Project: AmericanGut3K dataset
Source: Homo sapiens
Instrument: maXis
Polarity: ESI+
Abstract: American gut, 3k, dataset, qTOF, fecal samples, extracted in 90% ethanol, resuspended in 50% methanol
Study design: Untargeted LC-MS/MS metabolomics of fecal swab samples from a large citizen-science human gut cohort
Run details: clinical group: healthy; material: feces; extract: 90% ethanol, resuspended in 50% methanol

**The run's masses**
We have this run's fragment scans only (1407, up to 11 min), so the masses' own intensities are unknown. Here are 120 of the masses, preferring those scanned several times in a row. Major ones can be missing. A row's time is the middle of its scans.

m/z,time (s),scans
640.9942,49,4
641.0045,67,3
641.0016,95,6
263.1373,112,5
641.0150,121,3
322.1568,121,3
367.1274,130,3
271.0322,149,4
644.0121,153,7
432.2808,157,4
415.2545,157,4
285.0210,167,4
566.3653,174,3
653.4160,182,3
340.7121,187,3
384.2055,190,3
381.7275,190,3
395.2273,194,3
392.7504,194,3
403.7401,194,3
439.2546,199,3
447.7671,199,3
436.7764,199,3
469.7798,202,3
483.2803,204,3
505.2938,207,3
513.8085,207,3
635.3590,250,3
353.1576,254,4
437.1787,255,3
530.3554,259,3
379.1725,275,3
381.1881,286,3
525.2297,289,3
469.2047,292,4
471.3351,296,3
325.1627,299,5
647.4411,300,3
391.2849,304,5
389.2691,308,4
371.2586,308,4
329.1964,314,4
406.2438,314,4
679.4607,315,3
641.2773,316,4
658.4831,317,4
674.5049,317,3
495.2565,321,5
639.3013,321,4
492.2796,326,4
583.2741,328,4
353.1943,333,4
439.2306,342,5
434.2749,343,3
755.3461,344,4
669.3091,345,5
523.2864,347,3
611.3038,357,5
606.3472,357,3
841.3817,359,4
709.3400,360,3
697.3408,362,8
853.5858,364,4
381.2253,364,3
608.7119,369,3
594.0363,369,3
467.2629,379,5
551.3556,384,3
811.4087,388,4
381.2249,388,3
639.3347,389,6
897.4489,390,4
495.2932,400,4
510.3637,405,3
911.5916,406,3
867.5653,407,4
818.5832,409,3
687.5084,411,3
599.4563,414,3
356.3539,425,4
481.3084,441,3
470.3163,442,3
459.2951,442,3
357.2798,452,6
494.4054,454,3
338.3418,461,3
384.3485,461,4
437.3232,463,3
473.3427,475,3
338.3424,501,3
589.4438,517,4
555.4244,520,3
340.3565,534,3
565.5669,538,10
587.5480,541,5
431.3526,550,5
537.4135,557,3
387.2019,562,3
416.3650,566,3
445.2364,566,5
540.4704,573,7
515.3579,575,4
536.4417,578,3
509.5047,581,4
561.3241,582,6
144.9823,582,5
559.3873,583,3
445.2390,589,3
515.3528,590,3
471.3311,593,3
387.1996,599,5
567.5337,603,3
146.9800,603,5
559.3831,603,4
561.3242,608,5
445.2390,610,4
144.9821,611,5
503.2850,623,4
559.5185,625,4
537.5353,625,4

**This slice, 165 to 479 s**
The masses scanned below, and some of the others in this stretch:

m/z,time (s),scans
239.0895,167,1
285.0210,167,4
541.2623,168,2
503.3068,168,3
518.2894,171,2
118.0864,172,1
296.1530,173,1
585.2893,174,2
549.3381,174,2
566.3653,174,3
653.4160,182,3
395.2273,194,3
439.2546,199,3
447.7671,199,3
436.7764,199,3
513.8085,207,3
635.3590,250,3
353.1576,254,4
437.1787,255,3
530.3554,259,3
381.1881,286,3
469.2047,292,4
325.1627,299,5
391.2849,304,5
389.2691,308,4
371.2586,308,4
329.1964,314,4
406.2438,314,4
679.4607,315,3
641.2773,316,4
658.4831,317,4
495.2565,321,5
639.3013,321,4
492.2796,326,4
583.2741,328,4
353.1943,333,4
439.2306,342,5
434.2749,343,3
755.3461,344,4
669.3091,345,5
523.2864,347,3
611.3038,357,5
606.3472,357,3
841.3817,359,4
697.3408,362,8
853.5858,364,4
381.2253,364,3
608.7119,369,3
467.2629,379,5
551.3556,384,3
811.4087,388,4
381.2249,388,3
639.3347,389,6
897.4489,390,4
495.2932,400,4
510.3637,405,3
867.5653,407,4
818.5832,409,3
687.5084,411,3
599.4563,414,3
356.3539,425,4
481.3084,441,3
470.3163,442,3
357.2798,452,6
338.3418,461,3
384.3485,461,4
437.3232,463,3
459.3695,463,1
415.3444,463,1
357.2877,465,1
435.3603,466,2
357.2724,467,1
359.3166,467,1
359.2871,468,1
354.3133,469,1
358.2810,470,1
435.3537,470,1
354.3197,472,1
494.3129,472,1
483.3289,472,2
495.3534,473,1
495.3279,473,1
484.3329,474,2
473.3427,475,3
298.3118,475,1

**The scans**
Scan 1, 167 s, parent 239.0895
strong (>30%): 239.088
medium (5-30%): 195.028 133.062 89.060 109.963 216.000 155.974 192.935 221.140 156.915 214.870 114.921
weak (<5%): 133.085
Ion formula C10H16NaO5+; adduct and structure open. This ion alone may not settle the call.

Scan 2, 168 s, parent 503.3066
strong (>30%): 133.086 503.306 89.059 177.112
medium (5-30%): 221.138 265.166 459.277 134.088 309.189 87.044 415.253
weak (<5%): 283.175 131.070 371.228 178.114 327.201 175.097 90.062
Neutral formula C22H46O12 ([M+H]+); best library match undecaethylene glycol, SMILES OCCOCCOCCOCCOCCOCCOCCOCCOCCOCCOCCO. Belongs to Organic oxygen compounds / Organooxygen compounds.
Annotated peaks:
  87.044 = C4H7O2+
  89.059 = C4H9O2+ from *CCOCCO
  131.070 = C6H11O3+
  133.086 = C6H13O3+ from *CCOCCOCCO
  175.097 = C8H15O4+
  177.112 = C8H17O4+ from *CCOCCOCCOCCO
  221.138 = C10H21O5+ from *CCOCCOCCOCCOCCO
  283.175 = C12H27O7+ from *OCCOCCOCCOCCOCCOCCO
  327.201 = C14H31O8+ from *OCCOCCOCCOCCOCCOCCOCCO
  503.306 = C22H47O12+ (precursor)

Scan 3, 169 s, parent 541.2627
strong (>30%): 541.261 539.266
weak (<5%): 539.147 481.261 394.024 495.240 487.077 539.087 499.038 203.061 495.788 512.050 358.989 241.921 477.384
Appears at about the same time as scan 2, and together they fit one molecule, C22H46O12, as [M+H]+ there and [M+K]+ here. So this ion is probably C22H46KO12+.

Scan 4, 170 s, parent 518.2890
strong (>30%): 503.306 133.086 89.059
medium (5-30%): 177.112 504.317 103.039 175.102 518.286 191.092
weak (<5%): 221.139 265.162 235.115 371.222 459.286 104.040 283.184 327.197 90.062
Low-mass fragments fit 133.086 C6H13O3+, 103.039 C4H7O3+, 89.059 C4H9O2+. Possible markers: 133.086 (polyethylene glycol unit), 89.059 (polyethylene glycol unit). No formula scored well. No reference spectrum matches.

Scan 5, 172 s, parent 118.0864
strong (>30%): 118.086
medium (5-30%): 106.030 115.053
Ion formula C5H12NO2+; adduct and structure open.

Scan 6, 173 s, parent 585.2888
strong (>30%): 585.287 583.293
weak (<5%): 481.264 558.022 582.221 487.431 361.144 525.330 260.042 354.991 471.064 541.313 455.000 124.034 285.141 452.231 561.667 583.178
Ion formula probably C24H50KO13+. A better scan would help confirm this.

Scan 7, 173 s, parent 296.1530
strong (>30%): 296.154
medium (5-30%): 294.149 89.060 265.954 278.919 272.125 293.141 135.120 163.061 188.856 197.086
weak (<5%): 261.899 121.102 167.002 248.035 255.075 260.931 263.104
Low-mass fragments fit 121.102 C9H13+, 89.060 C4H9O2+. Possible markers: 89.060 (polyethylene glycol unit). No formula scored well. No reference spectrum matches.

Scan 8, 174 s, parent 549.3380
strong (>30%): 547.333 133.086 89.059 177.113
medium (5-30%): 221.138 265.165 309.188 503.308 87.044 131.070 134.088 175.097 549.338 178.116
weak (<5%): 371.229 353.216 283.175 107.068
Low-mass fragments fit 133.086 C6H13O3+, 89.059 C4H9O2+, 87.044 C4H7O2+. Possible markers: 133.086 (polyethylene glycol unit), 89.059 (polyethylene glycol unit). No formula scored well. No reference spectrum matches.

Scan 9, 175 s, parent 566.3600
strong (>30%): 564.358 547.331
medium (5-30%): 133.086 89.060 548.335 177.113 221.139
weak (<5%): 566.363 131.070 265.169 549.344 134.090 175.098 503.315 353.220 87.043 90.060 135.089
Low-mass fragments fit 133.086 C6H13O3+, 89.060 C4H9O2+. Possible markers: 133.086 (polyethylene glycol unit), 89.060 (polyethylene glycol unit). No formula scored well. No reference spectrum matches.

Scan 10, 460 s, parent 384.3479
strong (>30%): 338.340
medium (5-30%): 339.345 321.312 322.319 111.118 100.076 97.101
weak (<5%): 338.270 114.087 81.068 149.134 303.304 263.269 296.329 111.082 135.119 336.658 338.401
Ion formula C23H46NO3+; adduct and structure open. A better scan would help confirm this. (p = 0.96).
Annotated peaks:
  97.101 = C7H13+
  100.076 = C5H10NO+
  338.340 = C22H44NO+ (CH2O2 lost)

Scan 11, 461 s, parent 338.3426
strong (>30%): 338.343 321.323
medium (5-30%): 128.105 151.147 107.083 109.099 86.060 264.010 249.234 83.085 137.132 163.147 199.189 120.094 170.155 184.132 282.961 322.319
Ion formula C22H44NO+; adduct and structure open. A better scan would help confirm this.

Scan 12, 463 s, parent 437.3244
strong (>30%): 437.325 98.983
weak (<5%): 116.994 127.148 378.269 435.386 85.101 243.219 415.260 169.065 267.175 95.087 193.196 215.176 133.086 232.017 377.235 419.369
Ion formula probably C24H46NaO5+. This ion alone may not settle the call. (p = 0.51).
Annotated peaks:
  85.101 = C6H13+
  127.148 = C9H19+
  193.196 = C14H25+
  437.325 = C24H46NaO5+ (precursor)

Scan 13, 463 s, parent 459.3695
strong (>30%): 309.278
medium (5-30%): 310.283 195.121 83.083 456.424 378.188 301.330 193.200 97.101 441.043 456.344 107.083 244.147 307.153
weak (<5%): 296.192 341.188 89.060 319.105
Tentatively the lipid FA 18:1 ester of tetraethylene glycol (C26H50O6, [M+H]+). A better scan would help confirm this. (p = 0.50).
Annotated peaks:
  97.101 = C7H13+
  195.121 = C8H19O5+
  309.278 = C20H37O2+

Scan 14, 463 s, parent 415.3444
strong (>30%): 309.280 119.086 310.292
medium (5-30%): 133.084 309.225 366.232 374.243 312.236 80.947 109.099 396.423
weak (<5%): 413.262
Tentatively 2-[2-(2-hydroxyethoxy)ethoxy]ethyl (Z)-octadec-9-enoate, CCCCCCCCC=CCCCCCCCC(=O)OCCOCCOCCO or a related isomer (C24H46O5, [M+H]+). A better scan would help confirm this. (p = 0.65).
Annotated peaks:
  119.086 = C9H11+
  309.280 = C20H37O2+

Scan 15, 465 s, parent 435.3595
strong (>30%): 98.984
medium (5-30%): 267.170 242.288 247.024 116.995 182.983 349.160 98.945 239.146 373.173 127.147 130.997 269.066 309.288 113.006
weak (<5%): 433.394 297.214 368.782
Tentatively Tris(2-ethylhexyl)phosphate, CCCCC(CC)COP(=O)(OCC(CC)CCCC)OCC(CC)CCCC or a related isomer (C24H51O4P, [M+H]+). (p = 0.51). Class: Organic phosphoric acids and derivatives. A better scan would help confirm this.
Annotated peaks:
  98.984 = H4O4P+
Structure candidates for C24H51O4P [M+H]+, most likely first:
  0.27 Tris(2-ethylhexyl)phosphate, CCCCC(CC)COP(=O)(OCC(CC)CCCC)OCC(CC)CCCC
  0.06 didodecyl hydrogen phosphate, CCCCCCCCCCCCOP(=O)(O)OCCCCCCCCCCCC
  0.04 tetracosyl dihydrogen phosphate, CCCCCCCCCCCCCCCCCCCCCCCCOP(=O)(O)O
  0.04 trioctyl phosphate, CCCCCCCCOP(=O)(OCCCCCCCC)OCCCCCCCC
  0.59 none of these

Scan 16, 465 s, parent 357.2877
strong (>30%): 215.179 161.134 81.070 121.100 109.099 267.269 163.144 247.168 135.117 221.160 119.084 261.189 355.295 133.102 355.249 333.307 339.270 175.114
Low-mass fragments fit 135.117 C10H15+, 133.102 C10H13+, 121.100 C9H13+, 81.070 C6H9+. No formula scored well. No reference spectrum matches.

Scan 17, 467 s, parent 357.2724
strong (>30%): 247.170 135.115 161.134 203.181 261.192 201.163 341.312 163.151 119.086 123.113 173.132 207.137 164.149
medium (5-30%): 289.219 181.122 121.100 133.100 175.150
Low-mass fragments fit 119.086 C9H11+. No formula scored well. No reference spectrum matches.

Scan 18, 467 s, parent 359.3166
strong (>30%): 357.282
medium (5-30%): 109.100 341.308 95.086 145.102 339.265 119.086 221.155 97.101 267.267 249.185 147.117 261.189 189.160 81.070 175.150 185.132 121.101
Ion formula probably C21H43O4+.

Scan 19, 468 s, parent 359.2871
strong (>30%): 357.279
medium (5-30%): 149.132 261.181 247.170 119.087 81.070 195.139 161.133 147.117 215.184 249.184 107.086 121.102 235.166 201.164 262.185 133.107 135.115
Low-mass fragments fit 149.132 C11H17+, 147.117 C11H15+, 121.102 C9H13+, 107.086 C8H11+, 81.070 C6H9+. No formula scored well. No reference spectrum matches.

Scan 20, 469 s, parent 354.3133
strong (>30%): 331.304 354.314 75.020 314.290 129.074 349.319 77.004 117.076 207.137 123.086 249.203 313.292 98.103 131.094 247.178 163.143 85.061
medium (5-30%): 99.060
Ion formula probably C23H41NNa+. This ion alone may not settle the call. Some main peaks are unassigned, so the spectrum may be mixed.

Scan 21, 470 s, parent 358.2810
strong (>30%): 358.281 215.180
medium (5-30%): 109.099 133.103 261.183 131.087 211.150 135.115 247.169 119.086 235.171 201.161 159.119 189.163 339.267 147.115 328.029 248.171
Low-mass fragments fit 119.086 C9H11+. No formula scored well. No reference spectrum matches.

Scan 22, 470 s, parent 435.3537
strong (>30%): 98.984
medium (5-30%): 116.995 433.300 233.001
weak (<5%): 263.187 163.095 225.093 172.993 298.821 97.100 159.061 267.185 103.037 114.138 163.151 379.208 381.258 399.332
Ion formula probably C24H48N2NaO3+. A better scan would help confirm this. (p = 0.68).
Structure candidates for C24H48N2O3 [M+Na]+, most likely first:
  0.34 2-amino-6-(octadecanoylamino)hexanoic acid, CCCCCCCCCCCCCCCCCC(=O)NCCCCC(N)C(=O)O
  0.66 none of these

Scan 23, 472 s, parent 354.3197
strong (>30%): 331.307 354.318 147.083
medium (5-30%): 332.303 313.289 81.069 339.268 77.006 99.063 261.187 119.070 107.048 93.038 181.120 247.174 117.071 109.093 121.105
Low-mass fragments fit 119.070 C5H11O3+, 81.069 C6H9+. No formula scored well. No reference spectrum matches.

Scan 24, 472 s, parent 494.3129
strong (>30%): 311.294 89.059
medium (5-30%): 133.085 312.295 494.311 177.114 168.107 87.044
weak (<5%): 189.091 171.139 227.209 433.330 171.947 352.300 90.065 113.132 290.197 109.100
Low-mass fragments fit 89.059 C4H9O2+, 87.044 C4H7O2+. Possible markers: 89.059 (polyethylene glycol unit). No formula scored well. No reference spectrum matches.

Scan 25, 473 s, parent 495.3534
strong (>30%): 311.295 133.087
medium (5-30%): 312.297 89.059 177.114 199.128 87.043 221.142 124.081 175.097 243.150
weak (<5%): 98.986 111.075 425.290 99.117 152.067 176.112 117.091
Ion formula probably C24H52N2O6P+. A better scan would help confirm this. (p = 0.70).
Annotated peaks:
  87.043 = C4H7O2+
  311.295 = C20H39O2+

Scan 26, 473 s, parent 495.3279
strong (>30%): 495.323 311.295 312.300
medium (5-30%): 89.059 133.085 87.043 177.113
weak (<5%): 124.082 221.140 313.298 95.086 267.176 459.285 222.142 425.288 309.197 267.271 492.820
Low-mass fragments fit 89.059 C4H9O2+, 87.043 C4H7O2+. Possible markers: 89.059 (polyethylene glycol unit). No formula scored well. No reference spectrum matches.

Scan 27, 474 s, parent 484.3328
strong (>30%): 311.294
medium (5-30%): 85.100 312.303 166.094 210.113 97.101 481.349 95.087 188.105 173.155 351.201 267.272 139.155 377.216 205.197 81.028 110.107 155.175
Low-mass fragments fit 97.101 C7H13+, 85.100 C6H13+. No formula scored well. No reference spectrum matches.

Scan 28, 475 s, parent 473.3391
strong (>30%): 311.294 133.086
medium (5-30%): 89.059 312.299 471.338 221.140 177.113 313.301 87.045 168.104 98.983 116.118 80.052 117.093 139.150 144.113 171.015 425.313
Low-mass fragments fit 116.118 C5H14N3+, 89.059 C4H9O2+. Possible markers: 89.059 (polyethylene glycol unit). No formula scored well. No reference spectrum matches.

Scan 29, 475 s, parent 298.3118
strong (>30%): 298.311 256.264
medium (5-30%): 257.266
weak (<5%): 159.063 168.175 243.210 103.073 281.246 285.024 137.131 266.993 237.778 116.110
Likely formula C19H39NO ([M+H]+, ion C19H40NO+). (p = 0.92). Class: Fatty Acyls. A better scan would help confirm this.
Annotated peaks:
  168.175 = C11H22N+
  256.264 = C16H34NO+ (C3H6 lost)
  298.311 = C19H40NO+ (precursor)

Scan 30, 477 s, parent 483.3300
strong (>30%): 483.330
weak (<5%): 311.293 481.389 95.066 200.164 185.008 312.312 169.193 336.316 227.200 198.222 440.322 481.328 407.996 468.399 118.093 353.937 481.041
Ion formula probably C25H48NaO7+. This ion alone may not settle the call.

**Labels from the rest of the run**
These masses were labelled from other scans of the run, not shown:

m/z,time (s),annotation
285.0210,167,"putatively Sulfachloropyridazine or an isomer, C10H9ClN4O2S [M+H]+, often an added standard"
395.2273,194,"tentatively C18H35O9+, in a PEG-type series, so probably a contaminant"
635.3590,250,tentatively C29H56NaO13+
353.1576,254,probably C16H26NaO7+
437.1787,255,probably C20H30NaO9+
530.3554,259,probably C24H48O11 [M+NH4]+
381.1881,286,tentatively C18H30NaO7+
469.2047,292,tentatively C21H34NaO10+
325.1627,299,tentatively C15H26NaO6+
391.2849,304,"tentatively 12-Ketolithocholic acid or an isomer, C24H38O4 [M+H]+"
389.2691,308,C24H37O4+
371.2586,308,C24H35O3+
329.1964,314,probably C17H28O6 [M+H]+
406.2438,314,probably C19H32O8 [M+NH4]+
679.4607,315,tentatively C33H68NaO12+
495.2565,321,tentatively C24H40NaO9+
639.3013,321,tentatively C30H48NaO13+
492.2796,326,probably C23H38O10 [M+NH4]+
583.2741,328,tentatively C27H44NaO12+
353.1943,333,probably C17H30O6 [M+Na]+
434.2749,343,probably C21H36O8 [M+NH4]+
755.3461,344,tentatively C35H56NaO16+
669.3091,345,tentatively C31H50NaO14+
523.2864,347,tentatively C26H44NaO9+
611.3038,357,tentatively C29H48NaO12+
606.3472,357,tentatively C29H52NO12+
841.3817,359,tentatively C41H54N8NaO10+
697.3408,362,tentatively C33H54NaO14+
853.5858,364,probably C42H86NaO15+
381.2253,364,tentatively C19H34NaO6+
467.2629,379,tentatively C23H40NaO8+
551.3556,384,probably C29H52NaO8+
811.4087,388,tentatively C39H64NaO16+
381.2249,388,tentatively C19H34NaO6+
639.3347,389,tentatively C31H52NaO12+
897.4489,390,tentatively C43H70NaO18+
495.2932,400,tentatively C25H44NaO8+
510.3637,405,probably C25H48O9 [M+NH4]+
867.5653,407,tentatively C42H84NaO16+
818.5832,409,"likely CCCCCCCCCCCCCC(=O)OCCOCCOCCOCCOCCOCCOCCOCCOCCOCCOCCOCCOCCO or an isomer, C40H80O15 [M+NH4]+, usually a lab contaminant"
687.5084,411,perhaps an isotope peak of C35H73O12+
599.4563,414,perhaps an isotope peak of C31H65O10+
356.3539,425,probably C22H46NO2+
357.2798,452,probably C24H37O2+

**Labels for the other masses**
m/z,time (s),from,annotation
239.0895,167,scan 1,probably C10H16NaO5+
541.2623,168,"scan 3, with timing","probably [M+K]+ of the molecule that gives 503.3068 (putatively undecaethylene glycol), usually a lab contaminant"
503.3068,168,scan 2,"putatively undecaethylene glycol, C22H46O12 [M+H]+, usually a lab contaminant"
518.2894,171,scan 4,unknown
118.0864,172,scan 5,probably C5H12NO2+
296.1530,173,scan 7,unknown
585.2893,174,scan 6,tentatively C24H50KO13+
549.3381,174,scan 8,unknown
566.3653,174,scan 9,unknown
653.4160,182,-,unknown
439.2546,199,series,"likely an ethoxylated polymer, one of a series 44.026 Da apart in neutral mass"
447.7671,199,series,"likely an ethoxylated polymer, one of a series 44.026 Da apart in neutral mass"
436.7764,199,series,"likely an ethoxylated polymer, one of a series 44.026 Da apart in neutral mass"
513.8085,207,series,"likely an ethoxylated polymer, one of a series 44.026 Da apart in neutral mass"
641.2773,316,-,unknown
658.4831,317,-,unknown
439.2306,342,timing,probably [M+Na]+ of the molecule that gives 434.2749 (C21H36O8)
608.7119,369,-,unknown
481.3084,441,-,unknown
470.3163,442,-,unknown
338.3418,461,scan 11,probably C22H44NO+
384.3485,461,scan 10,probably C23H46NO3+
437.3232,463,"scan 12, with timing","probably [M+Na]+ of the molecule that gives 415.3444 (C24H46O5), usually a lab contaminant"
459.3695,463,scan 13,"tentatively FA 18:1 ester of tetraethylene glycol, C26H50O6 [M+H]+, usually a lab contaminant"
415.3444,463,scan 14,"tentatively 2-[2-(2-hydroxyethoxy)ethoxy]ethyl (Z)-octadec-9-enoate or an isomer, C24H46O5 [M+H]+, usually a lab contaminant"
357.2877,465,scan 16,unknown
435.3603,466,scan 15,"tentatively Tris(2-ethylhexyl)phosphate or an isomer, C24H51O4P [M+H]+, usually a lab contaminant"
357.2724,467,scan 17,unknown
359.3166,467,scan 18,tentatively C21H43O4+
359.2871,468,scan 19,unknown
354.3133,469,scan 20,tentatively C23H41NNa+ (the spectrum may be mixed)
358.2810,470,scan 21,unknown
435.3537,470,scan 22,tentatively C24H48N2NaO3+
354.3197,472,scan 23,unknown
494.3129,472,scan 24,unknown
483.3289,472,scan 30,tentatively C25H48NaO7+
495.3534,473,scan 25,tentatively C24H52N2O6P+
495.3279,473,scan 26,unknown
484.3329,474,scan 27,unknown
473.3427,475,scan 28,unknown
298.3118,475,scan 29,probably C19H39NO [M+H]+

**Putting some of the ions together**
- At 168 s, 2 masses probably come from one molecule, putatively undecaethylene glycol (C22H46O12), usually a lab contaminant: 503.3068 [M+H]+ and 541.2623 [M+K]+.
- At 343 s, 2 masses probably come from one molecule, C21H36O8: 434.2749 [M+NH4]+ and 439.2306 [M+Na]+.
- At 463 s, 2 masses probably come from one molecule, tentatively 2-[2-(2-hydroxyethoxy)ethoxy]ethyl (Z)-octadec-9-enoate or an isomer (C24H46O5), usually a lab contaminant: 415.3444 [M+H]+ and 437.3232 [M+Na]+.